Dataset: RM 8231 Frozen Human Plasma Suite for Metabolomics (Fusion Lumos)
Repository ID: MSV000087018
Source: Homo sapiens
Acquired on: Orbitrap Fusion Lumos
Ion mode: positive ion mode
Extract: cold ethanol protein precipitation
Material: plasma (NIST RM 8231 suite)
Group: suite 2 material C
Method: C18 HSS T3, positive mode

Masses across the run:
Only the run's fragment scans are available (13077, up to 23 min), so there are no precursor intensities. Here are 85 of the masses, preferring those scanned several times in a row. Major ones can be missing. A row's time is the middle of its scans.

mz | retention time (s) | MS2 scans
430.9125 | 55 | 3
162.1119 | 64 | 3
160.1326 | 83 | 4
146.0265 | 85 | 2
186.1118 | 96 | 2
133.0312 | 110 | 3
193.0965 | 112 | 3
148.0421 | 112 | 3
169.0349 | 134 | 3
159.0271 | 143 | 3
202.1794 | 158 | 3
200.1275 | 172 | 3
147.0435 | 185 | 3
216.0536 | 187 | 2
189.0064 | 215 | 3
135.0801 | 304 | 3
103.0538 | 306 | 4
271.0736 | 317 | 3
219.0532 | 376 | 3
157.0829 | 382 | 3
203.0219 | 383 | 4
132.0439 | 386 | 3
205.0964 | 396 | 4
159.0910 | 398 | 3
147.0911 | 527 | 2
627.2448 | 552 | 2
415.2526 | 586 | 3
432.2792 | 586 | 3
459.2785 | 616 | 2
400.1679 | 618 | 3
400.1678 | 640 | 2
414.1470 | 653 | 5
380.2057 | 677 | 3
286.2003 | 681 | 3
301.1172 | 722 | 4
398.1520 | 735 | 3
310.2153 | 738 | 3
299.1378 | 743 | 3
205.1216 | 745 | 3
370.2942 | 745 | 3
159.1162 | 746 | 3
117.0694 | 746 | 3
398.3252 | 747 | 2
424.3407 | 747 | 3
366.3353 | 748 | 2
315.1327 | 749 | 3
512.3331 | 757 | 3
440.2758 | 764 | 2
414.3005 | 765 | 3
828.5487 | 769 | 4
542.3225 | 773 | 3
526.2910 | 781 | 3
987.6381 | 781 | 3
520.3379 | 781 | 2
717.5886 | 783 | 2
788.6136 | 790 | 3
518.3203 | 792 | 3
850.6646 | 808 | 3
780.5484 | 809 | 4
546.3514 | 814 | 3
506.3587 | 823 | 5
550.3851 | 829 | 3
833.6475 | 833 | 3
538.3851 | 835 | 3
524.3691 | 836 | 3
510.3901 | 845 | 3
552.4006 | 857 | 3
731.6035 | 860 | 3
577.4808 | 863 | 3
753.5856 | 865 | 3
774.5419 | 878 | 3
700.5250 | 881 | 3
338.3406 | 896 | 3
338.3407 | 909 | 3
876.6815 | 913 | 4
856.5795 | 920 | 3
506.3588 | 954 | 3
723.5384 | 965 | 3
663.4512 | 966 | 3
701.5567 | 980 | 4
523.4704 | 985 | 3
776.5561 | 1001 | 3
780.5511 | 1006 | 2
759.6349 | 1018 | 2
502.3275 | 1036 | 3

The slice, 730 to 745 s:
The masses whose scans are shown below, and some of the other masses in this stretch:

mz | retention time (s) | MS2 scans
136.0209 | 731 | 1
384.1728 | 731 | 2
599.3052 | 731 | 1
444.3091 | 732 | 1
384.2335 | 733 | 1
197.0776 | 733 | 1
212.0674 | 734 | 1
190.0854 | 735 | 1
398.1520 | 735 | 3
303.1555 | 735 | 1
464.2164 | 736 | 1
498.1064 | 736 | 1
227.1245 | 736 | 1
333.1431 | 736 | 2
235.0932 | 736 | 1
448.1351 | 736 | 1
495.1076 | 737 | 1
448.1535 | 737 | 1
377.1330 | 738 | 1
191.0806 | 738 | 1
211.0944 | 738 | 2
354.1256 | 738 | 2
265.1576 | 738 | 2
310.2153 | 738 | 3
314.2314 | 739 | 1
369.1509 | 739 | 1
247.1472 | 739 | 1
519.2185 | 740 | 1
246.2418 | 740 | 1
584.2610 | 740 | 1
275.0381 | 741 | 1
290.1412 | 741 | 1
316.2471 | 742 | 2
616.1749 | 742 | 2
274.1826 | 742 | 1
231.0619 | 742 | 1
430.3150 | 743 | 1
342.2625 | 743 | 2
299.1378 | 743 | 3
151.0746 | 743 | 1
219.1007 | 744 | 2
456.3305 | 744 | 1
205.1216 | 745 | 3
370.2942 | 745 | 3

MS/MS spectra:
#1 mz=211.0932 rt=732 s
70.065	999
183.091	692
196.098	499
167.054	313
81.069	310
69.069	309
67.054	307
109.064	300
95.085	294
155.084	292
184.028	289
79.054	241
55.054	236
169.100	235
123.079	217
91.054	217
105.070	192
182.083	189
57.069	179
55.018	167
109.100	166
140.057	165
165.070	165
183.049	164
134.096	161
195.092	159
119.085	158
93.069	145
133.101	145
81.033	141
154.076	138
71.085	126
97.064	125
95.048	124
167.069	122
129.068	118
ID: Fragments with one fitting formula: 167.069 C9H11O3+, 134.096 C9H12N+, 109.100 C8H13+, 97.064 C6H9O+, 95.085 C7H11+, 81.069 C6H9+, 71.085 C5H11+, 70.065 C4H8N+, 69.069 C5H9+, 67.054 C5H7+, 57.069 C4H9+, 55.054 C4H7+, 55.018 C3H3O+.

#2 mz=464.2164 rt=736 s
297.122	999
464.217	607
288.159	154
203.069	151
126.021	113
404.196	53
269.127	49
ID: Likely formula C26H29N3O5 ([M+H]+, ion C26H30N3O5+).

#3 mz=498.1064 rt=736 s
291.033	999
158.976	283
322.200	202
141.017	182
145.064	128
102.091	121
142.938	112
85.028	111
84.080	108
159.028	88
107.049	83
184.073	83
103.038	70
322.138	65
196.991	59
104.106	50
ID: Fragments with one fitting formula: 159.028 C6H7O5+, 141.017 C6H5O4+, 107.049 C7H7O+, 104.106 C5H14NO+, 103.038 C4H7O3+, 102.091 C5H12NO+, 85.028 C4H5O2+, 84.080 C5H10N+.

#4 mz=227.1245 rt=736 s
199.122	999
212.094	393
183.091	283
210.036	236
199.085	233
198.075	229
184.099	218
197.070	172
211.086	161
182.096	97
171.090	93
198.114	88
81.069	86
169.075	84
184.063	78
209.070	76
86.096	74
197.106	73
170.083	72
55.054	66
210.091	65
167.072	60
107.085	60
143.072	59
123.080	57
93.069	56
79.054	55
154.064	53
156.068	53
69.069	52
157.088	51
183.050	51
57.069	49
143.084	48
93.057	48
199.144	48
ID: Fragments with one fitting formula: 86.096 C5H12N+, 69.069 C5H9+, 55.054 C4H7+.

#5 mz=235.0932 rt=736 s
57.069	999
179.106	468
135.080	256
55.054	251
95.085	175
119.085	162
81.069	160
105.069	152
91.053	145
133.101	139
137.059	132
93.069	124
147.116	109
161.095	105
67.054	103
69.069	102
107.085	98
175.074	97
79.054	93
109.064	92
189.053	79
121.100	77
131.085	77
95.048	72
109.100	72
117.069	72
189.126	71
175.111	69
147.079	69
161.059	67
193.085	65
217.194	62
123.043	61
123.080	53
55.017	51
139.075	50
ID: Tentative composition C11H16NaO4+.
Peaks:
55.017: C3H3O+
55.054: C4H7+
57.069: C4H9+
67.054: C5H7+
69.069: C5H9+
79.054: C6H7+
81.069: C6H9+
91.053: C7H7+
93.069: C7H9+
95.048: C6H7O+
95.085: C7H11+
105.069: C8H9+
107.085: C8H11+
109.064: C7H9O+
109.100: C8H13+
117.069: C9H9+
119.085: C9H11+
121.100: C9H13+
123.043: C7H7O2+
123.080: C8H11O+
131.085: C10H11+
133.101: C10H13+
135.080: C9H11O+
137.059: C8H9O2+ loss of C3H7NaO2
139.075: C8H11O2+ loss of C3H5NaO2
147.079: C10H11O+
161.059: C10H9O2+
161.095: C11H13O+
175.074: C11H11O2+
193.085: C11H13O3+

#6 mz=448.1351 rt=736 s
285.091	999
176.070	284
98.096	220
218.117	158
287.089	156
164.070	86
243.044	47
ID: Fragments with one fitting formula: 98.096 C6H12N+. Candidate ion formulas, none certain: C23H21F3NO5+ 0.22.

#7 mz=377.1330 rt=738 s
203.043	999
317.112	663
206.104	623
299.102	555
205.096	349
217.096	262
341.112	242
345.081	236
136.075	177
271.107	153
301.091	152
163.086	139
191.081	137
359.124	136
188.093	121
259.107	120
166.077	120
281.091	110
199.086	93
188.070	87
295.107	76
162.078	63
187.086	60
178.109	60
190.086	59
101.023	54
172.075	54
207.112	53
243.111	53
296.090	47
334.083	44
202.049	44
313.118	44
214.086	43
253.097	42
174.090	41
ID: Likely formula C18H20N2O7 ([M+H]+, ion C18H21N2O7+).
Peaks:
101.023: C4H5O3+
136.075: C8H10NO+
163.086: C9H11N2O+
166.077: C13H10+•
172.075: C11H10NO+
174.090: C11H12NO+
187.086: C11H11N2O+
188.070: C11H10NO2+
188.093: C11H12N2O+•
190.086: C11H12NO2+
191.081: C10H11N2O2+
199.086: C12H11N2O+
202.049: C11H8NO3+
203.043: C10H7N2O3+
205.096: C11H13N2O2+
206.104: C11H14N2O2+•
207.112: C11H15N2O2+
214.086: C13H12NO2+
217.096: C12H13N2O2+
243.111: C14H15N2O2+
259.107: C14H15N2O3+
271.107: C15H15N2O3+
281.091: C16H13N2O3+
296.090: C17H14NO4+
345.081: C17H15NO7+•

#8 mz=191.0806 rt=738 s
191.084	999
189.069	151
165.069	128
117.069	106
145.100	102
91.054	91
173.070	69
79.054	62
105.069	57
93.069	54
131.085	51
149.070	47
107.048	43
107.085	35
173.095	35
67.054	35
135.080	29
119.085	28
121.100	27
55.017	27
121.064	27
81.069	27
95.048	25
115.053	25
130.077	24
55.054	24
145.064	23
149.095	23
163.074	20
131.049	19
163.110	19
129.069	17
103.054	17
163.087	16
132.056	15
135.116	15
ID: Neutral losses: H2O to 173.070, C2H2O to 149.070. Fragments with one fitting formula: 135.080 C9H11O+, 129.069 C10H9+, 121.064 C8H9O+, 119.085 C9H11+, 117.069 C9H9+, 115.053 C9H7+, 107.085 C8H11+, 107.048 C7H7O+, 105.069 C8H9+, 103.054 C8H7+, 95.048 C6H7O+, 93.069 C7H9+, 91.054 C7H7+, 81.069 C6H9+, 79.054 C6H7+, 67.054 C5H7+, 55.054 C4H7+, 55.017 C3H3O+.

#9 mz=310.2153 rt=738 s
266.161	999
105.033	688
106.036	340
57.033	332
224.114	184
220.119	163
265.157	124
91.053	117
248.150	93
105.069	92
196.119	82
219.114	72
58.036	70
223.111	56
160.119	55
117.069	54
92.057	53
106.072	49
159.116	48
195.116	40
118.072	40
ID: Ion formula C21H28NO+; adduct and structure open. Some main peaks are unassigned, so the spectrum may be mixed.

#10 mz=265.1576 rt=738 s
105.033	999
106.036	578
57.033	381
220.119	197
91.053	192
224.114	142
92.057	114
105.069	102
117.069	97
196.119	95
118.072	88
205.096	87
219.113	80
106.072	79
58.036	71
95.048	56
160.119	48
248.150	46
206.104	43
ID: Ion formula C19H21O+; adduct and structure open. A better scan would help confirm this.
Chance of each structure for C19H20O [M+H]+:
0.32 4,4-diphenylhept-6-en-3-one, C=CCC(C(=O)CC)(c1ccccc1)c1ccccc1
0.06 2-ethyl-1,2-diphenylpent-4-en-1-one, C=CCC(CC)(C(=O)c1ccccc1)c1ccccc1
0.62 not listed
Peaks:
57.033: C3H5O+
91.053: C7H7+
95.048: C6H7O+
105.033: C7H5O+
105.069: C8H9+
117.069: C9H9+

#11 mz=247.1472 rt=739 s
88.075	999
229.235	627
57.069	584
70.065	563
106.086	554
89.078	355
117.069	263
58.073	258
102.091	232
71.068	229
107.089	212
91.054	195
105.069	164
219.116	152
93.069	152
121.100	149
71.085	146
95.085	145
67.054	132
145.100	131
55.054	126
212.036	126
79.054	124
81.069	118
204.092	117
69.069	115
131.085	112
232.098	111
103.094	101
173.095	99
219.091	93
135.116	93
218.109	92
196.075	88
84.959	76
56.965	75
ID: Neutral losses: C2H4 to 219.116. Fragments with one fitting formula: 117.069 C9H9+, 106.086 C4H12NO2+, 102.091 C5H12NO+, 95.085 C7H11+, 91.054 C7H7+, 88.075 C4H10NO+, 81.069 C6H9+, 71.085 C5H11+, 70.065 C4H8N+, 69.069 C5H9+, 67.054 C5H7+, 57.069 C4H9+, 55.054 C4H7+.

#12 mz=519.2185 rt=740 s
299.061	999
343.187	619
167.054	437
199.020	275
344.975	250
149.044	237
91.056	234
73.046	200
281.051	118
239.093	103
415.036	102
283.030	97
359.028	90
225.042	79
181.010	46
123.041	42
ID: Neutral losses: C6H8O6 to 343.187. Fragments with one fitting formula: 149.044 C5H9O5+.

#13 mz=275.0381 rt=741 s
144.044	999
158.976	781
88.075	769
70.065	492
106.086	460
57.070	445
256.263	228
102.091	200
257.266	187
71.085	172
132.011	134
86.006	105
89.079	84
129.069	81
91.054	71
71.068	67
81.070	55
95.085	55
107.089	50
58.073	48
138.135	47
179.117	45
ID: Fragments with one fitting formula: 129.069 C10H9+, 91.054 C7H7+, 71.085 C5H11+, 70.065 C4H8N+, 57.070 C4H9+.

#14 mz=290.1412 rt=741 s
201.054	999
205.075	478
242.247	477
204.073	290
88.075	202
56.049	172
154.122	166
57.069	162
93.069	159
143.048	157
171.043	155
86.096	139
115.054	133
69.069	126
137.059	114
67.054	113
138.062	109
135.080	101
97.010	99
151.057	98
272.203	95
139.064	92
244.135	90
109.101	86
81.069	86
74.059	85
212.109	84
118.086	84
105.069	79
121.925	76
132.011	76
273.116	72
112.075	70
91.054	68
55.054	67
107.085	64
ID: Likely formula C13H23NO4S ([M+H]+, ion C13H24NO4S+). Likely class: Carboxylic acids and derivatives. A better scan would help confirm this.
Chance of each structure for C13H23NO4S [M+H]+:
0.17 COC(=O)CCCCCCCC1NC(C(=O)O)CS1 (in silico)
0.83 not listed
Peaks:
55.054: C4H7+
56.049: C3H6N+
57.069: C4H9+
67.054: C5H7+
69.069: C5H9+
74.059: C3H8NO+
81.069: C6H9+
86.096: C5H12N+
88.075: C4H10NO+
91.054: C7H7+
93.069: C7H9+
97.010: C5H5S+
105.069: C8H9+
107.085: C8H11+
109.101: C8H13+
112.075: C6H10NO+
115.054: C9H7+
118.086: C5H12NO2+
132.011: C4H6NO2S+
135.080: C9H11O+
137.059: C8H9O2+
143.048: C10H7O+
151.057: C9H11S+
154.122: C9H16NO+
212.109: C11H18NOS+ loss of C2H6O3
244.135: C12H22NO2S+ loss of CH2O2

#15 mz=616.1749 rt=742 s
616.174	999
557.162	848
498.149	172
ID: Candidate ion formulas, none certain: C28H30N3O13+ 0.21.

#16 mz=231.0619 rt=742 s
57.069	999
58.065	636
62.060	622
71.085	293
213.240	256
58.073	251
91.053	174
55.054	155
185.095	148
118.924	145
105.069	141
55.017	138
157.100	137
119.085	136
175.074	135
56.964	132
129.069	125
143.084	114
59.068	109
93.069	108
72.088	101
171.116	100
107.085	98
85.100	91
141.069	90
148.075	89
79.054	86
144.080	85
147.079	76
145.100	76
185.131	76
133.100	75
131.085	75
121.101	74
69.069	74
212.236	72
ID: Tentative composition C11H12NaO4+.

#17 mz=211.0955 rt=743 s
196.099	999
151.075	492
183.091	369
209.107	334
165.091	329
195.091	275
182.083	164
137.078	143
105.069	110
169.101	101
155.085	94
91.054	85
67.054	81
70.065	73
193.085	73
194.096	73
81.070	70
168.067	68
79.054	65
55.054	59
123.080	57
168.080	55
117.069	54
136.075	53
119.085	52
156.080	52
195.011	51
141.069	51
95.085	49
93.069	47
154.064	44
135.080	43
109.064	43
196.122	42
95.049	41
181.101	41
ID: Tentative composition C11H15O4+.

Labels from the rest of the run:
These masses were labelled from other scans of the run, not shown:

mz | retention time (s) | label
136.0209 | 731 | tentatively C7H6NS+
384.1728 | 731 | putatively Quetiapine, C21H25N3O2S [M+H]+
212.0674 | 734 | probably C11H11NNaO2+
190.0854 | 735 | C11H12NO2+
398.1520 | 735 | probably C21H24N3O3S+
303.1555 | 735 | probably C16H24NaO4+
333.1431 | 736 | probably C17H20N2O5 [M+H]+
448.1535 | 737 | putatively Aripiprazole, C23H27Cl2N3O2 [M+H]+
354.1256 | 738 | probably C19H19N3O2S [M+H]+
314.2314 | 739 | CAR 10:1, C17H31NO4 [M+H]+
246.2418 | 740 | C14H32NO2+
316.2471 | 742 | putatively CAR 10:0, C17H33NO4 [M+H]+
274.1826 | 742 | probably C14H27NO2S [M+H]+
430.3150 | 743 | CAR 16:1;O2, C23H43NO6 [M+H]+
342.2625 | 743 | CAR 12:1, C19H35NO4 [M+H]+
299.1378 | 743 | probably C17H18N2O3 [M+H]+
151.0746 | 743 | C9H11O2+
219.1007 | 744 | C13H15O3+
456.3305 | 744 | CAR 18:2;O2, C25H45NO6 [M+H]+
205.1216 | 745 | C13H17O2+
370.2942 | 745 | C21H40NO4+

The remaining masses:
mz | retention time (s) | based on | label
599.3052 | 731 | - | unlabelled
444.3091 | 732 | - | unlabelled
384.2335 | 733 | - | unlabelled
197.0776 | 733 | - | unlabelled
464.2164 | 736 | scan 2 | probably C26H29N3O5 [M+H]+
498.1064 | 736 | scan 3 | unlabelled
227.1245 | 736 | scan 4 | unlabelled
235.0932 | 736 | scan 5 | tentatively C11H16NaO4+
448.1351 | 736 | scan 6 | unlabelled
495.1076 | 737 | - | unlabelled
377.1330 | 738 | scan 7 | probably C18H20N2O7 [M+H]+
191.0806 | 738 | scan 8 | unlabelled
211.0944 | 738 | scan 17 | tentatively C11H15O4+
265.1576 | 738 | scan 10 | probably C19H21O+
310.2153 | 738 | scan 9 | probably C21H28NO+ (the spectrum may be mixed)
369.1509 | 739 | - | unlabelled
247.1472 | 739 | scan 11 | unlabelled
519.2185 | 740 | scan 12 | unlabelled
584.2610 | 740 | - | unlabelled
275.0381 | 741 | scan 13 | unlabelled
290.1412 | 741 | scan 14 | probably C13H23NO4S [M+H]+
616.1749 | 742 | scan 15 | unlabelled
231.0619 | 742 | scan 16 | tentatively C11H12NaO4+